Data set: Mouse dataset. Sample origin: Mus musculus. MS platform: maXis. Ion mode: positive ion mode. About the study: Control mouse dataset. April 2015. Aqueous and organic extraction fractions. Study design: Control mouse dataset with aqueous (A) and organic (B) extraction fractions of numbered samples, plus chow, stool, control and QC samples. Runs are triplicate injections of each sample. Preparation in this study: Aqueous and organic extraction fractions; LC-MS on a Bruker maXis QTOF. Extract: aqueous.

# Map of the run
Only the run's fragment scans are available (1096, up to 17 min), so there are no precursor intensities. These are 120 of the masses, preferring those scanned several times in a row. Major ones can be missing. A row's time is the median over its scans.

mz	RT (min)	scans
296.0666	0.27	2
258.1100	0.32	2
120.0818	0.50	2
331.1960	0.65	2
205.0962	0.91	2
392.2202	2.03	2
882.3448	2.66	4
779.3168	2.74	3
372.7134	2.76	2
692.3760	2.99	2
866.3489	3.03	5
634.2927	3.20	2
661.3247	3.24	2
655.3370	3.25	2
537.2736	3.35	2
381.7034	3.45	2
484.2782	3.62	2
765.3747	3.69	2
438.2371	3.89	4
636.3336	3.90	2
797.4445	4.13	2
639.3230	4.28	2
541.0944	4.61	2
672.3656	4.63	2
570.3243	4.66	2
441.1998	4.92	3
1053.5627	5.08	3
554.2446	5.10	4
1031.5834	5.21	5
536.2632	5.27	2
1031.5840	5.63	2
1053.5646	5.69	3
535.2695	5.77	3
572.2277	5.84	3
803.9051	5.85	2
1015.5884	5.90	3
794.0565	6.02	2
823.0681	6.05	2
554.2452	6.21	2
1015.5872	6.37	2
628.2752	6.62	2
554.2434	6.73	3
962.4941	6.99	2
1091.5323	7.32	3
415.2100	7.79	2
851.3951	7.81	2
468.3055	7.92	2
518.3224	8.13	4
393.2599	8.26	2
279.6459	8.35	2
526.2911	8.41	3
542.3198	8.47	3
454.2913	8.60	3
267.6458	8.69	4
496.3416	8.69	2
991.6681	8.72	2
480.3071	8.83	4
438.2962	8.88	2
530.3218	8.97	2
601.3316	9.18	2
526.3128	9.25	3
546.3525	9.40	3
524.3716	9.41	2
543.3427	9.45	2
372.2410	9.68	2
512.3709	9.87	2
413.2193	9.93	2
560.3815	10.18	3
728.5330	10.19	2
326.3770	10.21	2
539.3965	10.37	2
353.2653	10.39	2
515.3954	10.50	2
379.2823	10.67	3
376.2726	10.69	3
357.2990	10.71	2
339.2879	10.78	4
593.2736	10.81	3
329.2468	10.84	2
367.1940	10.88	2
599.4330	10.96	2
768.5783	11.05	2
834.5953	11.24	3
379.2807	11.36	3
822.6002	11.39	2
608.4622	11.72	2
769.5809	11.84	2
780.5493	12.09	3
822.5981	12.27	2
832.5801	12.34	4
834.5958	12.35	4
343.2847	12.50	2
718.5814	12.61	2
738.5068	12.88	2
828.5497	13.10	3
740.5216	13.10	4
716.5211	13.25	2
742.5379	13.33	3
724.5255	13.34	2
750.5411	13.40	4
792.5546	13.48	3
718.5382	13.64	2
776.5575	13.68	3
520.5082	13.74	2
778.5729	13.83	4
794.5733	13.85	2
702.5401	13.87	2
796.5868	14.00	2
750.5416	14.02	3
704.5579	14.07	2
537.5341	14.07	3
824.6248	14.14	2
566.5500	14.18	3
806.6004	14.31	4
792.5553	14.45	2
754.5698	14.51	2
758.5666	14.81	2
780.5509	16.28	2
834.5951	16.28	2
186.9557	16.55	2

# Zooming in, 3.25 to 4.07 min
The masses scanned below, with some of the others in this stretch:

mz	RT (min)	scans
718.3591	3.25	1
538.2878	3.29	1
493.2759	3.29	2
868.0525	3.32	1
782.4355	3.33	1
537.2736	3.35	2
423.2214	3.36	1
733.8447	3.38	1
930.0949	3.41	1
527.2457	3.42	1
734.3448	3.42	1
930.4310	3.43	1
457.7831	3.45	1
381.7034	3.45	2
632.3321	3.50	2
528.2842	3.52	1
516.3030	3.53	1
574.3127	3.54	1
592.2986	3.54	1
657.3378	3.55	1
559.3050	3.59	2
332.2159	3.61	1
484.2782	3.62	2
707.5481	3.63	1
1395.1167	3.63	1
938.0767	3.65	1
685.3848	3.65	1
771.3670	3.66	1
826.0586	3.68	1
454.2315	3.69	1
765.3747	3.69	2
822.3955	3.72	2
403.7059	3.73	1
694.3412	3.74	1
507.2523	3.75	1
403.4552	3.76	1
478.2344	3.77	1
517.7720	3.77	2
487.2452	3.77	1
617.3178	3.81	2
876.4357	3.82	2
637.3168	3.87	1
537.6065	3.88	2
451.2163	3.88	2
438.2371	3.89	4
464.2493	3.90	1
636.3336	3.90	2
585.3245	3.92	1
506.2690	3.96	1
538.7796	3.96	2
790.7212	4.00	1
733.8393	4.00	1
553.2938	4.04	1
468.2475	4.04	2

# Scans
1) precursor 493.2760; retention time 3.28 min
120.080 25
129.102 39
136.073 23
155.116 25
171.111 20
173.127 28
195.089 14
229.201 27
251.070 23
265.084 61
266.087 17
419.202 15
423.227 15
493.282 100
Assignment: Best ion formula, uncertain: C28H37N4O4+. A better scan would help confirm this.
Fragment ions:
493.282 precursor
423.227 C25H31N2O4+ loss of C3H6N2
265.084 C17H13O3+
251.070 C16H11O3+
229.201 C11H25N4O+
195.089 C10H13NO3+•
173.127 C8H17N2O2+
171.111 C8H15N2O2+
155.116 C8H15N2O+
129.102 C6H13N2O+
120.080 C8H10N+
Possible structures for C28H36N4O4 [M+H]+ (probability):
O=C1C2c3cc(ccc3OC2c2ccc(O)cc2)C2CC(O)=NCCCN1CCCCNCCCN2, p=0.22
O=C1CC2NCCCNCCCCN(CCCN1)C(=O)C=Cc1ccc(O)c(c1)Oc1ccc2cc1, p=0.07
O=C1CC2NCCCNCCCCN(CCCN1)C(=O)C1c3c(cccc32)OC1c1ccc(O)cc1, p=0.07
O=C1CC2NCCCCNCCCN(CCCN1)C(=O)C1c3cc2ccc3OC1c1ccc(O)cc1, p=0.04
something else, p=0.60

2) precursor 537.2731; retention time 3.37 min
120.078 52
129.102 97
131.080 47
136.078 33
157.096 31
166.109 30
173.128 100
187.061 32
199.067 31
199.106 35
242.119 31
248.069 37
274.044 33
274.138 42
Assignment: By mass alone: 131.080 C5H11N2O2+, 129.102 C6H13N2O+.

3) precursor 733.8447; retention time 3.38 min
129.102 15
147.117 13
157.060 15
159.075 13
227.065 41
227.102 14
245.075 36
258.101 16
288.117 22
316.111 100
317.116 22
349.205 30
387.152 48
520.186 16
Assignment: By mass alone: 157.060 C6H9N2O3+, 147.117 C11H15+, 129.102 C6H13N2O+.

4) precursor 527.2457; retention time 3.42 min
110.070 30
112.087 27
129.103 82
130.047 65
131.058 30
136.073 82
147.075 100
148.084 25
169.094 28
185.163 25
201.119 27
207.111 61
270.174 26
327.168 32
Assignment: By mass alone: 147.075 C5H11N2O3+, 129.103 C6H13N2O+, 110.070 C5H8N3+. Possible markers: 110.070 (histidine immonium).

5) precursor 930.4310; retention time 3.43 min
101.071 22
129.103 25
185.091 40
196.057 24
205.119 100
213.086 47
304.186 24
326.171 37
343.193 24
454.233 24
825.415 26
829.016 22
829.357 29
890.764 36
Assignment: By mass alone: 101.071 C4H9N2O+.

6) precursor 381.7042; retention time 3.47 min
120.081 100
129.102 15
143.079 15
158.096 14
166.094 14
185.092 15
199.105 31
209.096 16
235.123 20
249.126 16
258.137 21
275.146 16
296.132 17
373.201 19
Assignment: By mass alone: 158.096 C11H12N+, 120.081 C8H10N+. Possible markers: 120.081 (phenylalanine immonium).

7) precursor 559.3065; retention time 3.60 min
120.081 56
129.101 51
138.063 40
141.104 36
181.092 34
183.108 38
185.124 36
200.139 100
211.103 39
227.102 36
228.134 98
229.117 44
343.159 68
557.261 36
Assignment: Best ion formula, uncertain: C24H43N6O9+. A better scan would help confirm this.
Fragment ions:
343.159 C14H23N4O6+
229.117 C10H17N2O4+
211.103 C5H15N4O5+
200.139 C9H18N3O2+
183.108 C4H15N4O4+
181.092 C4H13N4O4+
129.101 C6H13N2O+
120.081 C8H10N+

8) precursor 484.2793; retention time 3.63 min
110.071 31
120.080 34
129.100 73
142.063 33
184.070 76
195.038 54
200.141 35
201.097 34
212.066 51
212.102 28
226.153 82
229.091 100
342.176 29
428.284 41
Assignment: By mass alone: 120.080 C8H10N+. Possible markers: 120.080 (phenylalanine immonium).

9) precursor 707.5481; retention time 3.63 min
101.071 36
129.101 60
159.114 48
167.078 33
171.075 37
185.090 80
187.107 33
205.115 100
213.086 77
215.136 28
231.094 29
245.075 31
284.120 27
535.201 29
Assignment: By mass alone: 101.071 C4H9N2O+.

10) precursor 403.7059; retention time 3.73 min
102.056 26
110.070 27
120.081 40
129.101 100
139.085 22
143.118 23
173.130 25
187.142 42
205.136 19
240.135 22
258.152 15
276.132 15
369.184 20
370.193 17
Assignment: By mass alone: 143.118 C7H15N2O+, 120.081 C8H10N+. Possible markers: 120.081 (phenylalanine immonium).

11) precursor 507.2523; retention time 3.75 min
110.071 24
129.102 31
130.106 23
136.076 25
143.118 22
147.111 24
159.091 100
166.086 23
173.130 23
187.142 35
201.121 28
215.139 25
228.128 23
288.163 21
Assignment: By mass alone: 143.118 C7H15N2O+, 136.076 C8H10NO+. Possible markers: 136.076 (tyrosine immonium).

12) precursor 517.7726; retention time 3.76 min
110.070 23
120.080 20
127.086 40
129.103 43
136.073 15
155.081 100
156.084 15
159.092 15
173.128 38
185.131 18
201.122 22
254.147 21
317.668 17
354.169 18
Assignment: By mass alone: 127.086 C6H11N2O+, 120.080 C8H10N+. Possible markers: 120.080 (phenylalanine immonium).

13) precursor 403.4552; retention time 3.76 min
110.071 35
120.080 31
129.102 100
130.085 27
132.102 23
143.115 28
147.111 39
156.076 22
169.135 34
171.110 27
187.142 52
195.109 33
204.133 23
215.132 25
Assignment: By mass alone: 132.102 C6H14NO2+, 129.102 C6H13N2O+, 120.080 C8H10N+. Possible markers: 120.080 (phenylalanine immonium).

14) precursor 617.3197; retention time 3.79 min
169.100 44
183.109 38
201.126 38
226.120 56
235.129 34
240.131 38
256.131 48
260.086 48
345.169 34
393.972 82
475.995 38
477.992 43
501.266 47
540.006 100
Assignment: By mass alone: 169.100 C13H13+.

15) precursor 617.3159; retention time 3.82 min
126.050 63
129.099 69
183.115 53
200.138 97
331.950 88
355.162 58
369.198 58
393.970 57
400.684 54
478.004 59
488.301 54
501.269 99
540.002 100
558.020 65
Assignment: Best ion formula, uncertain: C31H45N4O9+. Another ion of the same compound would help confirm this.
Fragment ions:
501.269 C26H37N4O6+ loss of C5H8O3
488.301 C28H42NO6+ loss of C3H3N3O3
200.138 C9H18N3O2+
183.115 C14H15+

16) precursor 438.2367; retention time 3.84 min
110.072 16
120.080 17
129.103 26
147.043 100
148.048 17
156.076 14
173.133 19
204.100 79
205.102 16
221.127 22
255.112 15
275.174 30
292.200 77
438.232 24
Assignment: Tentatively Dicoumaroyl Spermidine, O=C(C=Cc1ccc(O)cc1)NCCCCNCCCNC(=O)C=Cc1ccc(O)cc1 (C25H31N3O4, [M+H]+).
Fragment ions:
438.232 precursor
292.200 C16H26N3O2+ loss of C9H6O2
275.174 C16H23N2O2+ loss of C9H9NO2
255.112 C15H15N2O2+ loss of C10H17NO2
221.127 C12H17N2O2+
204.100 C12H14NO2+
156.076 C6H10N3O2+
147.043 C9H7O2+
120.080 C8H10N+
110.072 C5H8N3+
Possible structures for C25H31N3O4 [M+H]+ (probability):
Dicoumaroyl Spermidine, O=C(C=Cc1ccc(O)cc1)NCCCCNCCCNC(=O)C=Cc1ccc(O)cc1, p=0.55
O=C1CC(c2ccc(O)cc2)NCCCN(C(=O)C=Cc2ccc(O)cc2)CCCCN1, p=0.14
something else, p=0.31

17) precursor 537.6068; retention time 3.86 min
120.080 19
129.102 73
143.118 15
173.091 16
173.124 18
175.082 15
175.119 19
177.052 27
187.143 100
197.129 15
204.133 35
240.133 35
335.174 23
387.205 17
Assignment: By mass alone: 143.118 C7H15N2O+, 129.102 C6H13N2O+, 120.080 C8H10N+. Possible markers: 120.080 (phenylalanine immonium).

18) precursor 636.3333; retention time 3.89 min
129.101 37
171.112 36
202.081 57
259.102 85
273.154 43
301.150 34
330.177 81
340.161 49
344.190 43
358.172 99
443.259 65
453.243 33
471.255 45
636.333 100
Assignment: Likely formula C29H45N7O9 ([M+H]+, ion C29H46N7O9+). Likely class: Polypeptides.
Fragment ions:
636.333 precursor
273.154 C11H21N4O4+
202.081 C7H12N3O4+
171.112 C8H15N2O2+
129.101 C6H13N2O+

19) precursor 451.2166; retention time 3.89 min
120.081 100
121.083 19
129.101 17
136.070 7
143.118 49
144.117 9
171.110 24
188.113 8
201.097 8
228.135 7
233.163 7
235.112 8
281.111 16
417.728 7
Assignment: Best ion formula, uncertain: C21H31N4O7+.
Fragment ions:
281.111 C13H17N2O5+ loss of C8H14N2O2
235.112 C17H15O+
233.163 C14H21N2O+
201.097 C7H13N4O3+
143.118 C7H15N2O+
136.070 C3H10N3O3+
129.101 C6H13N2O+
120.081 C8H10N+

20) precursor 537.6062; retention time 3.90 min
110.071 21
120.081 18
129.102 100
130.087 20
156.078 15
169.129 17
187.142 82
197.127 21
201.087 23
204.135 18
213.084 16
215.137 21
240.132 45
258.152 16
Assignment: By mass alone: 130.087 C6H12NO2+, 120.081 C8H10N+. Possible markers: 120.081 (phenylalanine immonium).

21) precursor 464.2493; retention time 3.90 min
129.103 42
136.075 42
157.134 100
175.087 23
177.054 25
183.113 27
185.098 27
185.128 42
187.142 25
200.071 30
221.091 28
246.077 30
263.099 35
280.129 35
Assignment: No confident match or formula.

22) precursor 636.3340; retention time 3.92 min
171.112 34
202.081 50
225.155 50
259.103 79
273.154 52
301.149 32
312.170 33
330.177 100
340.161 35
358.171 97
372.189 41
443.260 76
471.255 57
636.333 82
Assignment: Likely formula C29H45N7O9 ([M+H]+, ion C29H46N7O9+). Likely class: Polypeptides.
Fragment ions:
636.333 precursor
358.171 C14H24N5O6+
273.154 C11H21N4O4+
259.103 C9H15N4O5+
225.155 C7H21N4O4+
171.112 C8H15N2O2+

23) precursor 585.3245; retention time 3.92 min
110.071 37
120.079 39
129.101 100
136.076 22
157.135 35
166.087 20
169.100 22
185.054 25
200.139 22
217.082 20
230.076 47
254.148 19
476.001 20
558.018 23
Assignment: By mass alone: 166.087 C9H12NO2+, 136.076 C8H10NO+. Possible markers: 136.076 (tyrosine immonium).

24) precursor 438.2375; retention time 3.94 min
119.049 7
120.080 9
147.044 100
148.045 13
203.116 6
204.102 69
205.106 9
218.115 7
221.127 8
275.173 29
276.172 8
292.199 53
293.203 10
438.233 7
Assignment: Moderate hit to Dicoumaroyl Spermidine, O=C(C=Cc1ccc(O)cc1)NCCCCNCCCNC(=O)C=Cc1ccc(O)cc1; C25H31N3O4 as [M+H]+. The formula is firmer than the structure. (Benzenoids > Benzene and substituted derivatives).
Fragment ions:
438.233 precursor
276.172 C20H22N+ loss of C5H10N2O4
275.173 C16H23N2O2+ loss of C9H9NO2
221.127 C12H17N2O2+
204.102 C12H14NO2+
203.116 C12H15N2O+
147.044 C9H7O2+
119.049 C8H7O+

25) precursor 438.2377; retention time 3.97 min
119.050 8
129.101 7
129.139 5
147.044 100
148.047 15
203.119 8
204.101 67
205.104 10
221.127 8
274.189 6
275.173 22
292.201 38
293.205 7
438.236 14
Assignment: Formula C25H31N3O4, ion [M+H]+. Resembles Dicoumaroyl Spermidine (O=C(C=Cc1ccc(O)cc1)NCCCCNCCCNC(=O)C=Cc1ccc(O)cc1) but not peak for peak; possibly an isomer. Compound class: Benzenoids > Benzene and substituted derivatives.
Fragment ions:
438.236 precursor
292.201 C16H26N3O2+ loss of C9H6O2
275.173 C16H23N2O2+ loss of C9H9NO2
274.189 C16H24N3O+ loss of C9H8O3
221.127 C12H17N2O2+
204.101 C12H14NO2+
147.044 C9H7O2+
129.139 C7H17N2+

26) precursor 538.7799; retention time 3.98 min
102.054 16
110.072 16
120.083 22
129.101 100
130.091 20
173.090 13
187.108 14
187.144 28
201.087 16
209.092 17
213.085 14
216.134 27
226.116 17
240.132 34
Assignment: By mass alone: 102.054 C4H8NO2+.

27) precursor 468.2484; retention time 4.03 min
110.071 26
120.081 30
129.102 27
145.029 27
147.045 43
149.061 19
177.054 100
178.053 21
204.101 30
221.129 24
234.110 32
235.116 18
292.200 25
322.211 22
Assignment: [M+H]+ of C26H33N3O5; a weak lead is COc1cc(C=CC(=O)NCCCCNCCCNC(=O)C=Cc2ccc(O)cc2)ccc1O or something close to it.
Fragment ions:
322.211 C17H28N3O3+ loss of C9H6O2
292.200 C16H26N3O2+ loss of C10H8O3
221.129 C12H17N2O2+
204.101 C12H14NO2+
177.054 C10H9O3+
129.102 C6H13N2O+
120.081 C8H10N+
110.071 C5H8N3+
Possible structures for C26H33N3O5 [M+H]+ (probability):
COc1cc(C=CC(=O)NCCCCNCCCNC(=O)C=Cc2ccc(O)cc2)ccc1O, p=0.06
COc1cc(C=CC(=O)NCCCNCCCCNC(=O)C=Cc2ccc(O)cc2)ccc1O, p=0.05
COc1cc(C=CC(=O)N(CCCCN)CCCNC(=O)C=Cc2ccc(O)cc2)ccc1O, p=0.04
COc1cc(C=CC(=O)N(CCCN)CCCCNC(=O)C=Cc2ccc(O)cc2)ccc1O, p=0.04
COc1cc(C=CC(=O)NCCCN(CCCCN)C(=O)C=Cc2ccc(O)cc2)ccc1O, p=0.03
something else, p=0.78

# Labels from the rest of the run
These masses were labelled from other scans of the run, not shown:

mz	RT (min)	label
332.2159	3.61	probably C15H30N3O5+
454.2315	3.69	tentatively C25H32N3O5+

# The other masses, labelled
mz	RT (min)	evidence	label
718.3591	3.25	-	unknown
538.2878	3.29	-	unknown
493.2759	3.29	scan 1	tentatively C28H37N4O4+
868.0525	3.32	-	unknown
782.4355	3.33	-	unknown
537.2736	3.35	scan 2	unknown
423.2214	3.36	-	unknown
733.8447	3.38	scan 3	unknown
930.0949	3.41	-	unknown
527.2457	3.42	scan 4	unknown
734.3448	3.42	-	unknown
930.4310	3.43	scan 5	unknown
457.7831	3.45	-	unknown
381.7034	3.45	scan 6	unknown
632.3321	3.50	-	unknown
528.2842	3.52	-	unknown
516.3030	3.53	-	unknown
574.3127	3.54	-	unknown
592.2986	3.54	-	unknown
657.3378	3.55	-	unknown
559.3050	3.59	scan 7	tentatively C24H43N6O9+
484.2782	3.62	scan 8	unknown
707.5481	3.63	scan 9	unknown
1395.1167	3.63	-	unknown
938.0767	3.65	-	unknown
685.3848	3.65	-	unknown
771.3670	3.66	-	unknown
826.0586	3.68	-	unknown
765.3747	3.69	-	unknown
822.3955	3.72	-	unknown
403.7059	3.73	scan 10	unknown
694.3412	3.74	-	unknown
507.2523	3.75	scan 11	unknown
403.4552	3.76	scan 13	unknown
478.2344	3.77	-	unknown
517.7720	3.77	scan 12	unknown
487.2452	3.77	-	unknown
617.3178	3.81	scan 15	tentatively C31H45N4O9+
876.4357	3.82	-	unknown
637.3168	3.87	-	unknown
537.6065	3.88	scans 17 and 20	unknown
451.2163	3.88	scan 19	tentatively C21H31N4O7+
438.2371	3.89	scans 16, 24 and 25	tentatively Dicoumaroyl Spermidine, C25H31N3O4 [M+H]+
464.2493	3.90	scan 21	unknown
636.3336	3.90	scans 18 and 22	probably C29H45N7O9 [M+H]+
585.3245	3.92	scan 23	unknown
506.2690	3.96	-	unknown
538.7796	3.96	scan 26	unknown
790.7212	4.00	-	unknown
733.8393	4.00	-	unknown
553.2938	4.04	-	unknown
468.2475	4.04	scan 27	tentatively COc1cc(C=CC(=O)NCCCCNCCCNC(=O)C=Cc2ccc(O)cc2)ccc1O or an isomer, C26H33N3O5 [M+H]+